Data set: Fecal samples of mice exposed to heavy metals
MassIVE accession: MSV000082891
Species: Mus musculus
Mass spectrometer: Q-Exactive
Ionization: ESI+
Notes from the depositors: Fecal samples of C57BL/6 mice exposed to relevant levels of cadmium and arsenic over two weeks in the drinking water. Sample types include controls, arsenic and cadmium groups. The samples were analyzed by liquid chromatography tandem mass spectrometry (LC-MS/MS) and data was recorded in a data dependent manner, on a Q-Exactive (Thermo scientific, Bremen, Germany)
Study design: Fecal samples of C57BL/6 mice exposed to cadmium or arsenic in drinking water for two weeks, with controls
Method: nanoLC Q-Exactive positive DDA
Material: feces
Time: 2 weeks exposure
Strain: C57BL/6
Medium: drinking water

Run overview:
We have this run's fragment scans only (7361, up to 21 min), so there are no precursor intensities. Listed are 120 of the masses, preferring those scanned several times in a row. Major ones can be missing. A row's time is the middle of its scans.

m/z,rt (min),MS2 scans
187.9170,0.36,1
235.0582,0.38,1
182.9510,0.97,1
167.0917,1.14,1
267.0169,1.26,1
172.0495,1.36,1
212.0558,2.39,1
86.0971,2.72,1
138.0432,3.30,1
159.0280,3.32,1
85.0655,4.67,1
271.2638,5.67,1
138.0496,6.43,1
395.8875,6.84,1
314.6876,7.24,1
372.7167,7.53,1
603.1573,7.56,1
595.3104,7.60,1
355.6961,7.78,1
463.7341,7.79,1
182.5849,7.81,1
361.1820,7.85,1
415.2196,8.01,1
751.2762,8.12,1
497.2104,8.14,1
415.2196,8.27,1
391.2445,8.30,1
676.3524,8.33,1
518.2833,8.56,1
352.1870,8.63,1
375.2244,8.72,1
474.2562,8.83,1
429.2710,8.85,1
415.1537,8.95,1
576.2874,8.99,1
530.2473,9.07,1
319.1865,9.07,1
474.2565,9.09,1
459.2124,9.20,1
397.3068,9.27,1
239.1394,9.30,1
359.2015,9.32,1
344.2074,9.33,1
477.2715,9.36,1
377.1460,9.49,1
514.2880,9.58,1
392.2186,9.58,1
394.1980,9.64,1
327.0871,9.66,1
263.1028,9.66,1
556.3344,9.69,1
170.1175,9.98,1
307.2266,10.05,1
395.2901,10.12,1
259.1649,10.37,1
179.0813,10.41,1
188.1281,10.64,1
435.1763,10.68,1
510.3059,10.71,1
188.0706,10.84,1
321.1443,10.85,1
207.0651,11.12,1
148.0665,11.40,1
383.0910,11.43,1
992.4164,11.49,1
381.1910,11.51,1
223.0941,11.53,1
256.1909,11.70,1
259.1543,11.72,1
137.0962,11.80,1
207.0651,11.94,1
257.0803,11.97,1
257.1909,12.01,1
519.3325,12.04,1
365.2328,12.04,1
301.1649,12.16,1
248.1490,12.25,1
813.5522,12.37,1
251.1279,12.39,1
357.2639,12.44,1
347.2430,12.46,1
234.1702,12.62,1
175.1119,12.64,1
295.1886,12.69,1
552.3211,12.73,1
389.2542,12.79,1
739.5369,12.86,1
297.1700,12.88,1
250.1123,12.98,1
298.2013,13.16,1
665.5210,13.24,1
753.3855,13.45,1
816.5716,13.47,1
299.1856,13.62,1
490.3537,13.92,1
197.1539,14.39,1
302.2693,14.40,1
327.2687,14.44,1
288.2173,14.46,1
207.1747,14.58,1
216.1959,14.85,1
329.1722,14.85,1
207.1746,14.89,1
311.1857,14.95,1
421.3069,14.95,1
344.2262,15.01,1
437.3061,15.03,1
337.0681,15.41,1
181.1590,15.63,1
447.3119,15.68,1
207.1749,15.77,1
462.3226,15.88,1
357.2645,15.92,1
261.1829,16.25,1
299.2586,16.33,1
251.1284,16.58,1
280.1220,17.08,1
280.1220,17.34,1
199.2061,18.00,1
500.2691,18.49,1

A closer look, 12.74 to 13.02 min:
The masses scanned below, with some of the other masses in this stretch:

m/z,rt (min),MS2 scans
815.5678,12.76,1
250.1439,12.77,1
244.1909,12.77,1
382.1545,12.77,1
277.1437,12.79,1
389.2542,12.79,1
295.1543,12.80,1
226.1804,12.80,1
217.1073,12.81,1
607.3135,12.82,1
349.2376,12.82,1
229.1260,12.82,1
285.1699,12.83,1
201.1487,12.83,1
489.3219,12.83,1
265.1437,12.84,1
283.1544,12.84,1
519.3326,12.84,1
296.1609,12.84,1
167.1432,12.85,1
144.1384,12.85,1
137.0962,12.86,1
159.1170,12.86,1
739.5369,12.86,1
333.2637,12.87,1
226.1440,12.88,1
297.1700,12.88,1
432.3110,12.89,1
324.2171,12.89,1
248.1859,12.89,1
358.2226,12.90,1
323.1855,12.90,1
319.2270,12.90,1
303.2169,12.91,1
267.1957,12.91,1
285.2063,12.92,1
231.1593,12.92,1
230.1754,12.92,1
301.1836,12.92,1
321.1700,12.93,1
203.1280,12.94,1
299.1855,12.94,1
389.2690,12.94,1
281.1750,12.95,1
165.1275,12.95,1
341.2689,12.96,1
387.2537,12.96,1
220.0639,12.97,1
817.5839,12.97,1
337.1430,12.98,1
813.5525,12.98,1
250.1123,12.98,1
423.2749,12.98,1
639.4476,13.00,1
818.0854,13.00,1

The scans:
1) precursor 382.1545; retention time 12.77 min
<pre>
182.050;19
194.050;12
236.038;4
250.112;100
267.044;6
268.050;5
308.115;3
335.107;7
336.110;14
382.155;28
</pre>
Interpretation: Likely formula C16H23N5O4S ([M+H]+, ion C16H24N5O4S+). Estimated probability 0.92. Class: Purine nucleosides.
Structure candidates for C16H23N5O4S [M+H]+, most likely first: CSc1nc(NCC=C(C)C)c2ncn(C3OC(CO)C(O)C3O)c2n1, p=0.63; not listed, p=0.37
Fragment ions: 236.038: C11H10NO3S+ (C5H14N4O lost); 267.044: C11H11N2O4S+ (C5H13N3 lost); 268.050: C9H10N5O3S+ (C7H14O lost); 382.155: C16H24N5O4S+ (precursor)

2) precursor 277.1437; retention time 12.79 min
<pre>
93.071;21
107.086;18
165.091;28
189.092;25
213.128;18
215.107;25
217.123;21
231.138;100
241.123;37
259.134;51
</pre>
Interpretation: Composition C16H21O4+; not identified further. Estimated probability 0.99.
Fragment ions: 93.071: C7H9+ (C9H12O4 lost); 107.086: C8H11+ (C8H10O4 lost); 165.091: C10H13O2+ (C6H8O2 lost); 189.092: C12H13O2+ (C4H8O2 lost); 213.128: C15H17O+ (CH2O2 + H2O lost); 215.107: C14H15O2+ (C2H6O2 lost); 217.123: C14H17O2+ (C2H4O2 lost); 231.138: C15H19O2+ (CH2O2 lost); 241.123: C16H17O2+ (2 H2O lost); 259.134: C16H19O3+ (H2O lost)

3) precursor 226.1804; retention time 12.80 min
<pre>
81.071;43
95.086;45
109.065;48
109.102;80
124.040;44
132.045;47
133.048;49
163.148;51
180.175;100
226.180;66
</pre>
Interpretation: Composition C13H24NO2+; not identified further. Estimated probability 0.99.
Fragment ions: 81.071: C6H9+ (C7H15NO2 lost); 95.086: C7H11+ (C6H13NO2 lost); 109.065: C7H9O+ (C6H15NO lost); 109.102: C8H13+ (C5H11NO2 lost); 163.148: C12H19+ (CH5NO2 lost); 180.175: C12H22N+ (CH2O2 lost); 226.180: C13H24NO2+ (precursor)

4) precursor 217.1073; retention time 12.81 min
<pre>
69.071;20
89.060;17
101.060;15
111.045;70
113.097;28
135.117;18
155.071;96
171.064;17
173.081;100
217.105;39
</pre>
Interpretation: Composition C10H17O5+; not identified further. Estimated probability 0.99.
Fragment ions: 69.071: C5H9+ (C5H8O5 lost); 89.060: C4H9O2+ (C6H8O3 lost); 101.060: C5H9O2+ (C5H8O3 lost); 111.045: C6H7O2+ (C4H10O3 lost); 113.097: C7H13O+ (C3H4O4 lost); 155.071: C8H11O3+ (C2H6O2 lost); 173.081: C8H13O4+ (C2H4O lost); 217.105: C10H17O5+ (precursor)

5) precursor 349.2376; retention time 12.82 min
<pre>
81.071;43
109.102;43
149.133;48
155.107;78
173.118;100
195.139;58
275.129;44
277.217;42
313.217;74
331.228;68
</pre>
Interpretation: Composition C21H33O4+; not identified further. Estimated probability 1.00.
Fragment ions: 81.071: C6H9+; 109.102: C8H13+; 149.133: C11H17+; 155.107: C9H15O2+ (C12H18O2 lost); 173.118: C9H17O3+ (C12H16O lost); 195.139: C12H19O2+ (C9H14O2 lost); 277.217: C18H29O2+ (C3H4O2 lost); 313.217: C21H29O2+ (2 H2O lost); 331.228: C21H31O3+ (H2O lost)

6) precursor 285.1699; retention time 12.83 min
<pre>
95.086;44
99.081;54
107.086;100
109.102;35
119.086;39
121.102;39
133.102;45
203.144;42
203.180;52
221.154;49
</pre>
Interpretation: Likely formula C15H24O5 ([M+H]+, ion C15H25O5+). Estimated probability 0.79.
Fragment ions: 95.086: C7H11+ (C8H14O5 lost); 99.081: C6H11O+ (C9H14O4 lost); 107.086: C8H11+ (C7H14O5 lost); 109.102: C8H13+ (C7H12O5 lost); 119.086: C9H11+ (C6H14O5 lost); 121.102: C9H13+ (C6H12O5 lost); 133.102: C10H13+ (C5H12O5 lost); 203.144: C14H19O+; 221.154: C14H21O2+ (CH2O2 + H2O lost)

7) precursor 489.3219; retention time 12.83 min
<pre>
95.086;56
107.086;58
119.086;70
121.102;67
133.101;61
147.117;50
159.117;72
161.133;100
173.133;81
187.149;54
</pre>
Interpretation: Level 3: related to the [M+H-H2O]+ ion of Arjungenin, CC1(C)CCC2(C(=O)O)CCC3(C)C(=CCC4C5(C)CC(O)C(O)C(C)(CO)C5CCC43C)C2C1O, with +O -CH2 (+1.9793 Da). Ion formula C29H45O6+. The formula is firmer than the structure.
Fragment ions: 95.086: C7H11+; 119.086: C9H11+; 121.102: C9H13+; 133.101: C10H13+; 147.117: C11H15+; 159.117: C12H15+; 161.133: C12H17+; 173.133: C13H17+; 187.149: C14H19+

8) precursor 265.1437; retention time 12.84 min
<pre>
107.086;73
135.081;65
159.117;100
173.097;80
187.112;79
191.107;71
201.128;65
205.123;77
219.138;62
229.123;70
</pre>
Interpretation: Composition C15H21O4+; not identified further. Estimated probability 1.00.
Fragment ions: 107.086: C8H11+ (C7H10O4 lost); 135.081: C9H11O+ (C6H10O3 lost); 159.117: C12H15+ (C3H6O4 lost); 173.097: C12H13O+ (C3H8O3 lost); 187.112: C13H15O+ (C2H6O3 lost); 191.107: C12H15O2+ (C3H6O2 lost); 201.128: C14H17O+ (CH2O2 + H2O lost); 205.123: C13H17O2+ (C2H4O2 lost); 219.138: C14H19O2+ (CH2O2 lost); 229.123: C15H17O2+ (2 H2O lost)

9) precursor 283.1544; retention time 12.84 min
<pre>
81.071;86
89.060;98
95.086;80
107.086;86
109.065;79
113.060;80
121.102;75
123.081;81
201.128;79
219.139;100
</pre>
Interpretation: Composition C15H23O5+; not identified further. Estimated probability 1.00.
Fragment ions: 81.071: C6H9+; 89.060: C4H9O2+ (C11H14O3 lost); 95.086: C7H11+ (C8H12O5 lost); 107.086: C8H11+ (C7H12O5 lost); 109.065: C7H9O+ (C8H14O4 lost); 113.060: C6H9O2+ (C9H14O3 lost); 121.102: C9H13+ (C6H10O5 lost); 123.081: C8H11O+ (C7H12O4 lost); 201.128: C14H17O+; 219.139: C14H19O2+ (CH2O2 + H2O lost)

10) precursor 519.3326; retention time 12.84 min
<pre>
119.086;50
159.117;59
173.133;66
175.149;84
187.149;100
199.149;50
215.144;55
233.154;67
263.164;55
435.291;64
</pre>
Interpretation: Best ion formula, uncertain: C30H47O7+. Estimated probability 0.88.
Fragment ions: 119.086: C9H11+; 159.117: C12H15+; 173.133: C13H17+; 175.149: C13H19+; 187.149: C14H19+; 199.149: C15H19+; 215.144: C15H19O+; 233.154: C15H21O2+; 435.291: C29H39O3+

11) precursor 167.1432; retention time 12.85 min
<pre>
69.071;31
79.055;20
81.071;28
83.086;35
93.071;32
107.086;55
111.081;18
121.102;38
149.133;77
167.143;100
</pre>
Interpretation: Composition C11H19O+; not identified further. Estimated probability 1.00.
Fragment ions: 69.071: C5H9+ (C6H10O lost); 79.055: C6H7+ (C5H12O lost); 81.071: C6H9+ (C5H10O lost); 83.086: C6H11+ (C5H8O lost); 93.071: C7H9+ (C4H10O lost); 107.086: C8H11+ (C3H8O lost); 111.081: C7H11O+ (C4H8 lost); 121.102: C9H13+ (C2H6O lost); 149.133: C11H17+ (H2O lost); 167.143: C11H19O+ (precursor)

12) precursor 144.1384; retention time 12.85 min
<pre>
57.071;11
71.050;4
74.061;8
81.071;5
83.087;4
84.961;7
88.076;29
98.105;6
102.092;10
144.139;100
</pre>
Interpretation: Likely formula C8H17NO ([M+H]+, ion C8H18NO+). Estimated probability 0.95.
Structure candidates for C8H17NO [M+H]+, most likely first: Octanamide, CCCCCCCC(N)=O, p=0.38; not listed, p=0.62
Fragment ions: 57.071: C4H9+ (C4H9NO lost); 71.050: C4H7O+ (C4H11N lost); 74.061: C3H8NO+ (C5H10 lost); 81.071: C6H9+; 83.087: C6H11+ (C2H7NO lost); 88.076: C4H10NO+ (C4H8 lost); 102.092: C5H12NO+ (C3H6 lost); 144.139: C8H18NO+ (precursor)

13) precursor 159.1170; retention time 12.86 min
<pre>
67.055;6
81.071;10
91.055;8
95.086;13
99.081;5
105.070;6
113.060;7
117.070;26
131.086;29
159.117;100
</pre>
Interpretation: Composition C12H15+; not identified further. Estimated probability 0.97.
Fragment ions: 67.055: C5H7+ (C7H8 lost); 81.071: C6H9+ (C6H6 lost); 91.055: C7H7+ (C5H8 lost); 95.086: C7H11+ (C5H4 lost); 105.070: C8H9+ (C4H6 lost); 117.070: C9H9+ (C3H6 lost); 131.086: C10H11+ (C2H4 lost); 159.117: C12H15+ (precursor)

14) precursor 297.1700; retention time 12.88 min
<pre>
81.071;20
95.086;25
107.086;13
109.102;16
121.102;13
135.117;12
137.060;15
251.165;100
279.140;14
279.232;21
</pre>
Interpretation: Composition C16H25O5+; not identified further. Estimated probability 0.94.
Fragment ions: 81.071: C6H9+; 95.086: C7H11+; 107.086: C8H11+ (C8H14O5 lost); 109.102: C8H13+ (C8H12O5 lost); 121.102: C9H13+ (C7H12O5 lost); 135.117: C10H15+ (C6H10O5 lost); 137.060: C8H9O2+ (C8H16O3 lost); 251.165: C15H23O3+ (CH2O2 lost)

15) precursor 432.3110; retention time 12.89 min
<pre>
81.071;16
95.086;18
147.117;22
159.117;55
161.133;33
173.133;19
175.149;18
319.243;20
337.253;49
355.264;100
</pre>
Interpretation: Composition C26H42NO4+; not identified further. Estimated probability 0.97. Class: Steroids and steroid derivatives.
Fragment ions: 81.071: C6H9+; 95.086: C7H11+; 147.117: C11H15+; 159.117: C12H15+; 161.133: C12H17+; 173.133: C13H17+; 175.149: C13H19+; 319.243: C24H31+; 337.253: C24H33O+; 355.264: C24H35O2+ (C2H7NO2 lost)

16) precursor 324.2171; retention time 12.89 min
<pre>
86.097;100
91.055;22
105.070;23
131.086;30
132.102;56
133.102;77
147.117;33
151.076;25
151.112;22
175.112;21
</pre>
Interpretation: [M+H]+ of C18H29NO4. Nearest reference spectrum JA-L-Ile, CCC=CCC1C(=O)CCC1CC(=O)NC(C(=O)O)C(C)CC; the fit is partial, so an isomer is as likely. (Organic acids and derivatives / Carboxylic acids and derivatives).
Fragment ions: 86.097: C5H12N+; 91.055: C7H7+; 105.070: C8H9+; 131.086: C10H11+ (C8H19NO4 lost); 132.102: C6H14NO2+ (C12H16O2 lost); 133.102: C10H13+ (C8H17NO4 lost); 147.117: C11H15+ (C7H15NO4 lost); 151.112: C10H15O+ (C8H15NO3 lost); 175.112: C12H15O+ (C6H15NO3 lost)

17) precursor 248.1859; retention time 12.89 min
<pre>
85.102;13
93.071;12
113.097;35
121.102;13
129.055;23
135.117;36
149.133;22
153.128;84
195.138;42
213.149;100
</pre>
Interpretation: Likely formula C12H22O4 ([M+NH4]+, ion C12H26NO4+). Estimated probability 0.99.
Fragment ions: 85.102: C6H13+ (C6H13NO4 lost); 93.071: C7H9+; 113.097: C7H13O+ (C5H13NO3 lost); 121.102: C9H13+; 129.055: C6H9O3+; 135.117: C10H15+; 149.133: C11H17+; 153.128: C10H17O+; 195.138: C12H19O2+ (2 H2O + NH3 lost); 213.149: C12H21O3+ (H2O + NH3 lost)

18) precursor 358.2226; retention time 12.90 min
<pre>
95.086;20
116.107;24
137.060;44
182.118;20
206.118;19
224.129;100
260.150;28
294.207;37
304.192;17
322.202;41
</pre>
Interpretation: Composition C18H32NO6+; not identified further. Estimated probability 0.96.
Fragment ions: 95.086: C7H11+; 116.107: C6H14NO+; 137.060: C8H9O2+; 182.118: C10H16NO2+ (C8H16O4 lost); 224.129: C12H18NO3+ (C6H14O3 lost); 260.150: C12H22NO5+ (C6H10O lost); 294.207: C17H28NO3+ (CH2O2 + H2O lost); 304.192: C18H26NO3+ (3 H2O lost); 322.202: C18H28NO4+ (2 H2O lost)

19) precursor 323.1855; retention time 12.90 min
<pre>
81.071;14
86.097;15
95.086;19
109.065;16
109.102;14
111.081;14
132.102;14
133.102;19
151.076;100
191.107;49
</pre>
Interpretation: The ion is best explained as C18H27O5+.
Fragment ions: 81.071: C6H9+; 95.086: C7H11+; 109.065: C7H9O+; 109.102: C8H13+; 111.081: C7H11O+; 133.102: C10H13+ (C8H14O5 lost); 151.076: C9H11O2+ (C9H16O3 lost); 191.107: C12H15O2+ (C6H12O3 lost)

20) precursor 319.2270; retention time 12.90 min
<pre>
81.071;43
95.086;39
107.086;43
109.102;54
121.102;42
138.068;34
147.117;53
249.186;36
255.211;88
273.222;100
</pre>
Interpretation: Composition C20H31O3+; not identified further. Estimated probability 1.00. Class: Prenol lipids.
Fragment ions: 81.071: C6H9+; 95.086: C7H11+; 107.086: C8H11+; 109.102: C8H13+; 121.102: C9H13+ (C11H18O3 lost); 138.068: C8H10O2+•; 147.117: C11H15+ (C9H16O3 lost); 249.186: C16H25O2+ (C4H6O lost); 255.211: C19H27+ (CH2O2 + H2O lost); 273.222: C19H29O+ (CH2O2 lost)

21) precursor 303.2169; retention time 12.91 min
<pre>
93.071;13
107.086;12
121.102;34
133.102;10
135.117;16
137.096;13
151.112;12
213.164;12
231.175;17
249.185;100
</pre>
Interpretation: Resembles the [M+H]+ spectrum of 13,14-dihydro Prostaglandin F1-alpha (CCCCCC(O)CCC1C(O)CC(O)C1CCCCCCC(=O)O, m/z 359.2792); the precursor differs by -C4H8. That gives C16H30O5 ([M+H]+). The link is tentative.
Fragment ions: 93.071: C7H9+; 107.086: C8H11+; 121.102: C9H13+; 133.102: C10H13+; 135.117: C10H15+; 213.164: C16H21+; 231.175: C16H23O+; 249.185: C16H25O2+ (3 H2O lost)

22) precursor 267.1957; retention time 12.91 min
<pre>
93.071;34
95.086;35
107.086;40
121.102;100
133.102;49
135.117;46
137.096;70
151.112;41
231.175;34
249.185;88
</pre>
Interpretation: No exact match. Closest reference: FA 18:2;O3 ([M+H-2H2O]+ 293.2111), shifted by -26.0157 (-C2H2). Ion formula C16H27O3+. The link is tentative.
Fragment ions: 93.071: C7H9+ (C9H18O3 lost); 95.086: C7H11+ (C9H16O3 lost); 107.086: C8H11+ (C8H16O3 lost); 121.102: C9H13+ (C7H14O3 lost); 133.102: C10H13+ (C6H14O3 lost); 135.117: C10H15+ (C6H12O3 lost); 137.096: C9H13O+ (C7H14O2 lost); 151.112: C10H15O+ (C6H12O2 lost); 231.175: C16H23O+ (2 H2O lost); 249.185: C16H25O2+ (H2O lost)

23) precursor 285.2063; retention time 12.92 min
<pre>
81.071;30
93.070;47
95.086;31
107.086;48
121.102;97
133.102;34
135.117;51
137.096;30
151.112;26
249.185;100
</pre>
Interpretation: Elutes with scan 21, and the two masses fit one molecule, C16H30O5, as [M+H]+ there and [M+H-H2O]+ here. So this ion is probably C16H29O4+.
Fragment ions: 81.071: C6H9+; 93.070: C7H9+ (C9H20O4 lost); 95.086: C7H11+ (C9H18O4 lost); 107.086: C8H11+ (C8H18O4 lost); 121.102: C9H13+ (C7H16O4 lost); 133.102: C10H13+; 135.117: C10H15+ (C6H14O4 lost); 137.096: C9H13O+ (C7H16O3 lost); 151.112: C10H15O+ (C6H14O3 lost); 249.185: C16H25O2+ (2 H2O lost)

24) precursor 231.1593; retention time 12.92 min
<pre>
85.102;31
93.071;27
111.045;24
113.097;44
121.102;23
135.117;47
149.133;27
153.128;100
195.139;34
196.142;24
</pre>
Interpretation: Comes out with scan 17, and the two masses fit one molecule, C12H22O4, as [M+NH4]+ there and [M+H]+ here. So this ion is probably C12H23O4+.
Fragment ions: 85.102: C6H13+ (C6H10O4 lost); 93.071: C7H9+; 111.045: C6H7O2+; 113.097: C7H13O+ (C5H10O3 lost); 121.102: C9H13+; 135.117: C10H15+; 149.133: C11H17+; 153.128: C10H17O+ (C2H6O3 lost); 195.139: C12H19O2+ (2 H2O lost)

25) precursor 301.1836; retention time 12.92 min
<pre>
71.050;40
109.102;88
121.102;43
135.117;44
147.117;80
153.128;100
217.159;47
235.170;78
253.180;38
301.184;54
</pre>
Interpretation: Composition C16H29O3S+; not identified further. Estimated probability 0.93.
Fragment ions: 71.050: C4H7O+; 109.102: C8H13+ (C8H16O3S lost); 121.102: C9H13+ (C7H16O3S lost); 135.117: C10H15+ (C6H14O3S lost); 147.117: C11H15+; 153.128: C10H17O+ (C6H12O2S lost); 217.159: C15H21O+; 235.170: C15H23O2+; 253.180: C15H25O3+ (CH4S lost); 301.184: C16H29O3S+ (precursor)

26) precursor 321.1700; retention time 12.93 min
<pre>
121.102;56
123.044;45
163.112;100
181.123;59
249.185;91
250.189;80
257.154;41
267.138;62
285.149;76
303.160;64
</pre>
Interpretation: Likely formula C18H24O5 ([M+H]+, ion C18H25O5+). Estimated probability 0.93.
Fragment ions: 121.102: C9H13+; 123.044: C7H7O2+ (C11H18O3 lost); 163.112: C11H15O+ (C7H10O4 lost); 181.123: C11H17O2+ (C7H8O3 lost); 249.185: C16H25O2+ (C2O3 lost); 257.154: C17H21O2+ (CH2O2 + H2O lost); 267.138: C18H19O2+ (3 H2O lost); 285.149: C18H21O3+ (2 H2O lost); 303.160: C18H23O4+ (H2O lost)

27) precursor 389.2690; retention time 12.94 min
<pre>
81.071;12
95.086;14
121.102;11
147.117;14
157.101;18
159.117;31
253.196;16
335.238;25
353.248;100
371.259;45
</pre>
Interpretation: Composition C24H37O4+; not identified further. Estimated probability 1.00. Class: Steroids and steroid derivatives. May be an in-source fragment.
Fragment ions: 81.071: C6H9+; 95.086: C7H11+; 121.102: C9H13+; 147.117: C11H15+; 157.101: C12H13+; 159.117: C12H15+; 253.196: C19H25+ (C5H12O4 lost); 335.238: C24H31O+ (3 H2O lost); 353.248: C24H33O2+ (2 H2O lost); 371.259: C24H35O3+ (H2O lost)

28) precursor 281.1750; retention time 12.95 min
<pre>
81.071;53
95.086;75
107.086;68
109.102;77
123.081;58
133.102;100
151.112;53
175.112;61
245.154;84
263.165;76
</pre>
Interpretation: Composition C16H25O4+; not identified further. Estimated probability 1.00.
Fragment ions: 81.071: C6H9+; 95.086: C7H11+ (C9H14O4 lost); 107.086: C8H11+ (C8H14O4 lost); 109.102: C8H13+ (C8H12O4 lost); 123.081: C8H11O+ (C8H14O3 lost); 133.102: C10H13+ (C6H12O4 lost); 151.112: C10H15O+ (C6H10O3 lost); 175.112: C12H15O+ (C4H10O3 lost); 245.154: C16H21O2+ (2 H2O lost); 263.165: C16H23O3+ (H2O lost)

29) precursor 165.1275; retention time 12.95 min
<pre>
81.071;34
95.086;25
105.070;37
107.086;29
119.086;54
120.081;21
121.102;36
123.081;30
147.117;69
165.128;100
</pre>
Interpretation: Level 4: C11H17O+.
Fragment ions: 81.071: C6H9+ (C5H8O lost); 95.086: C7H11+ (C4H6O lost); 105.070: C8H9+ (C3H8O lost); 107.086: C8H11+ (C3H6O lost); 119.086: C9H11+ (C2H6O lost); 121.102: C9H13+ (C2H4O lost); 123.081: C8H11O+ (C3H6 lost); 147.117: C11H15+ (H2O lost); 165.128: C11H17O+ (precursor)

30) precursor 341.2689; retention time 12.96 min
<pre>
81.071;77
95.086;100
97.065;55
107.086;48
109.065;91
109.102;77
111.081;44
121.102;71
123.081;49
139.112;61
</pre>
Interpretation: Composition C20H37O4+; not identified further. Estimated probability 1.00.
Fragment ions: 81.071: C6H9+; 95.086: C7H11+; 97.065: C6H9O+; 107.086: C8H11+; 109.065: C7H9O+; 109.102: C8H13+; 111.081: C7H11O+; 121.102: C9H13+; 123.081: C8H11O+; 139.112: C9H15O+

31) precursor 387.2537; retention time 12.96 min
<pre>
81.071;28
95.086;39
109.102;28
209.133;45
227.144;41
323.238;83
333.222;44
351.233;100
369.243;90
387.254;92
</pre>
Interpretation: Composition C24H35O4+; not identified further. Estimated probability 0.99. Class: Steroids and steroid derivatives.
Fragment ions: 81.071: C6H9+; 95.086: C7H11+; 109.102: C8H13+; 209.133: C16H17+ (C8H18O4 lost); 227.144: C16H19O+ (C8H16O3 lost); 323.238: C23H31O+ (CH2O2 + H2O lost); 333.222: C24H29O+ (3 H2O lost); 351.233: C24H31O2+ (2 H2O lost); 369.243: C24H33O3+ (H2O lost); 387.254: C24H35O4+ (precursor)

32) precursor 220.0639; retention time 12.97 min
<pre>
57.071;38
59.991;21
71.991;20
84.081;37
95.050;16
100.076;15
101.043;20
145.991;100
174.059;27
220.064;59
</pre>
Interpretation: Likely formula C8H13NO4S ([M+H]+, ion C8H14NO4S+). Estimated probability 0.89.
Fragment ions: 57.071: C4H9+ (C4H5NO4S lost); 59.991: CH2NS+ (C7H12O4 lost); 71.991: C2H2NS+ (C6H12O4 lost); 84.081: C5H10N+ (C3H4O4S lost); 95.050: C6H7O+ (C2H7NO3S lost); 100.076: C5H10NO+ (C3H4O3S lost); 101.043: C5H9S+ (C3H5NO4 lost); 145.991: C4H4NO3S+ (C4H10O lost); 174.059: C7H12NO2S+ (CH2O2 lost); 220.064: C8H14NO4S+ (precursor)

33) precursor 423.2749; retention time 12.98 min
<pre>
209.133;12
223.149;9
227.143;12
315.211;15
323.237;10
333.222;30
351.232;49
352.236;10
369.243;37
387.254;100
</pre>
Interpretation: Level 3: related to the [M+H]+ ion of 2b-Hydroxycholate, CC(CCC(=O)O)C1CCC2C3C(O)CC4CC(O)C(O)CC4(C)C3CC(O)C12C, with -H2 (-2.0157 Da). Formula C24H38O6, [M+H]+. Treat the relationship as a lead only.
Fragment ions: 209.133: C16H17+; 223.149: C17H19+; 227.143: C16H19O+; 333.222: C24H29O+; 351.232: C24H31O2+; 369.243: C24H33O3+ (3 H2O lost); 387.254: C24H35O4+ (2 H2O lost)

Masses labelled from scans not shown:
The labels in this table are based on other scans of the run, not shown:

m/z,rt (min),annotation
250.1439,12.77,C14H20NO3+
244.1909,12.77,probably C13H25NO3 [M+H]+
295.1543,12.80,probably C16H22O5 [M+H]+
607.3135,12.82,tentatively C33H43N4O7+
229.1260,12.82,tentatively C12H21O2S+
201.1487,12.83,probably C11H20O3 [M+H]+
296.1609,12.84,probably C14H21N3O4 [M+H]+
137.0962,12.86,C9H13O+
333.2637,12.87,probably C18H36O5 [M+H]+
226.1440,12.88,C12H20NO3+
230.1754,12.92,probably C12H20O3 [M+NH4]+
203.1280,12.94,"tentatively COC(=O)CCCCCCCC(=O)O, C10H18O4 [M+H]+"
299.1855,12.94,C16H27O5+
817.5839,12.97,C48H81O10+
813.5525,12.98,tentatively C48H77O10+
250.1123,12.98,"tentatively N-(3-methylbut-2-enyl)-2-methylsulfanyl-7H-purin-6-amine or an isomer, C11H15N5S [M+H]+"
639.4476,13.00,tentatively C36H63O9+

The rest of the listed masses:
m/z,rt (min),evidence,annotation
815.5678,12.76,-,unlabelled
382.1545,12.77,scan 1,probably C16H23N5O4S [M+H]+
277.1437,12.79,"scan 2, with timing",probably [M+H-H2O]+ of the molecule that gives 295.1543 (C16H22O5)
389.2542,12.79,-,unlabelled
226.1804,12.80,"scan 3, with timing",probably [M+H-H2O]+ of the molecule that gives 244.1909 (C13H25NO3)
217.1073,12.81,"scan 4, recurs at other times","C10H17O5+ (perhaps background, or a peak's tail)"
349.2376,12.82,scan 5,C21H33O4+
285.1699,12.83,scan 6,probably C15H24O5 [M+H]+
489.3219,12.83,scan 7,C29H45O6+
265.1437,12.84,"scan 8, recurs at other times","C15H21O4+ (perhaps background, or a peak's tail)"
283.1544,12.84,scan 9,C15H23O5+
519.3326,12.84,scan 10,tentatively C30H47O7+
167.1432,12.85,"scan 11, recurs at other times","C11H19O+ (perhaps background, or a peak's tail)"
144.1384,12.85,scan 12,probably C8H17NO [M+H]+
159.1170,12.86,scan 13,C12H15+
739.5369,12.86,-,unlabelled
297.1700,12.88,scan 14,C16H25O5+
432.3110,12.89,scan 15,C26H42NO4+
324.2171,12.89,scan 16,"tentatively JA-L-Ile or an isomer, C18H29NO4 [M+H]+"
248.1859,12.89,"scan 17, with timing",probably [M+NH4]+ of the molecule that gives 231.1593 (C12H22O4)
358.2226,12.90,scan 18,C18H32NO6+
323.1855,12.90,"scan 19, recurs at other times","C18H27O5+ (perhaps background, or a peak's tail)"
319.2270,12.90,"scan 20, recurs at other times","C20H31O3+ (perhaps background, or a peak's tail)"
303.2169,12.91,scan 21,probably C16H30O5 [M+H]+
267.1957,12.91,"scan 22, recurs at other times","C16H27O3+ (perhaps background, or a peak's tail)"
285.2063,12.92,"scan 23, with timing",probably [M+H-H2O]+ of the molecule that gives 303.2169 (C16H30O5)
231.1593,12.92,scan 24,probably C12H22O4 [M+H]+
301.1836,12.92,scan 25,C16H29O3S+
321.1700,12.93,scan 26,probably C18H24O5 [M+H]+
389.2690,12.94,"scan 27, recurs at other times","C24H37O4+ (perhaps background, or a peak's tail)"
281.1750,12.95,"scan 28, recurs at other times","C16H25O4+ (perhaps background, or a peak's tail)"
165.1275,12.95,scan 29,C11H17O+
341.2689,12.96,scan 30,C20H37O4+
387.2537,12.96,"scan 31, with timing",probably [M+H-2H2O]+ of the molecule that gives 423.2749 (C24H38O6)
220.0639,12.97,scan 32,probably C8H13NO4S [M+H]+
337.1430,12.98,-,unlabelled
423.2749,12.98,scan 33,probably C24H38O6 [M+H]+
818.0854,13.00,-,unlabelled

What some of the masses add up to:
- At 12.77 min, 2 masses probably come from one molecule, C13H25NO3: 244.1909 [M+H]+ and 226.1804 [M+H-H2O]+.
- At 12.80 min, 2 masses probably come from one molecule, C16H22O5: 295.1543 [M+H]+ and 277.1437 [M+H-H2O]+.
- At 12.91 min, 2 masses probably come from one molecule, C16H30O5: 303.2169 [M+H]+ and 285.2063 [M+H-H2O]+.
- At 12.92 min, 2 masses probably come from one molecule, C12H22O4: 231.1593 [M+H]+ and 248.1859 [M+NH4]+.
- At 12.98 min, 2 masses probably come from one molecule, C24H38O6: 423.2749 [M+H]+ and 387.2537 [M+H-2H2O]+.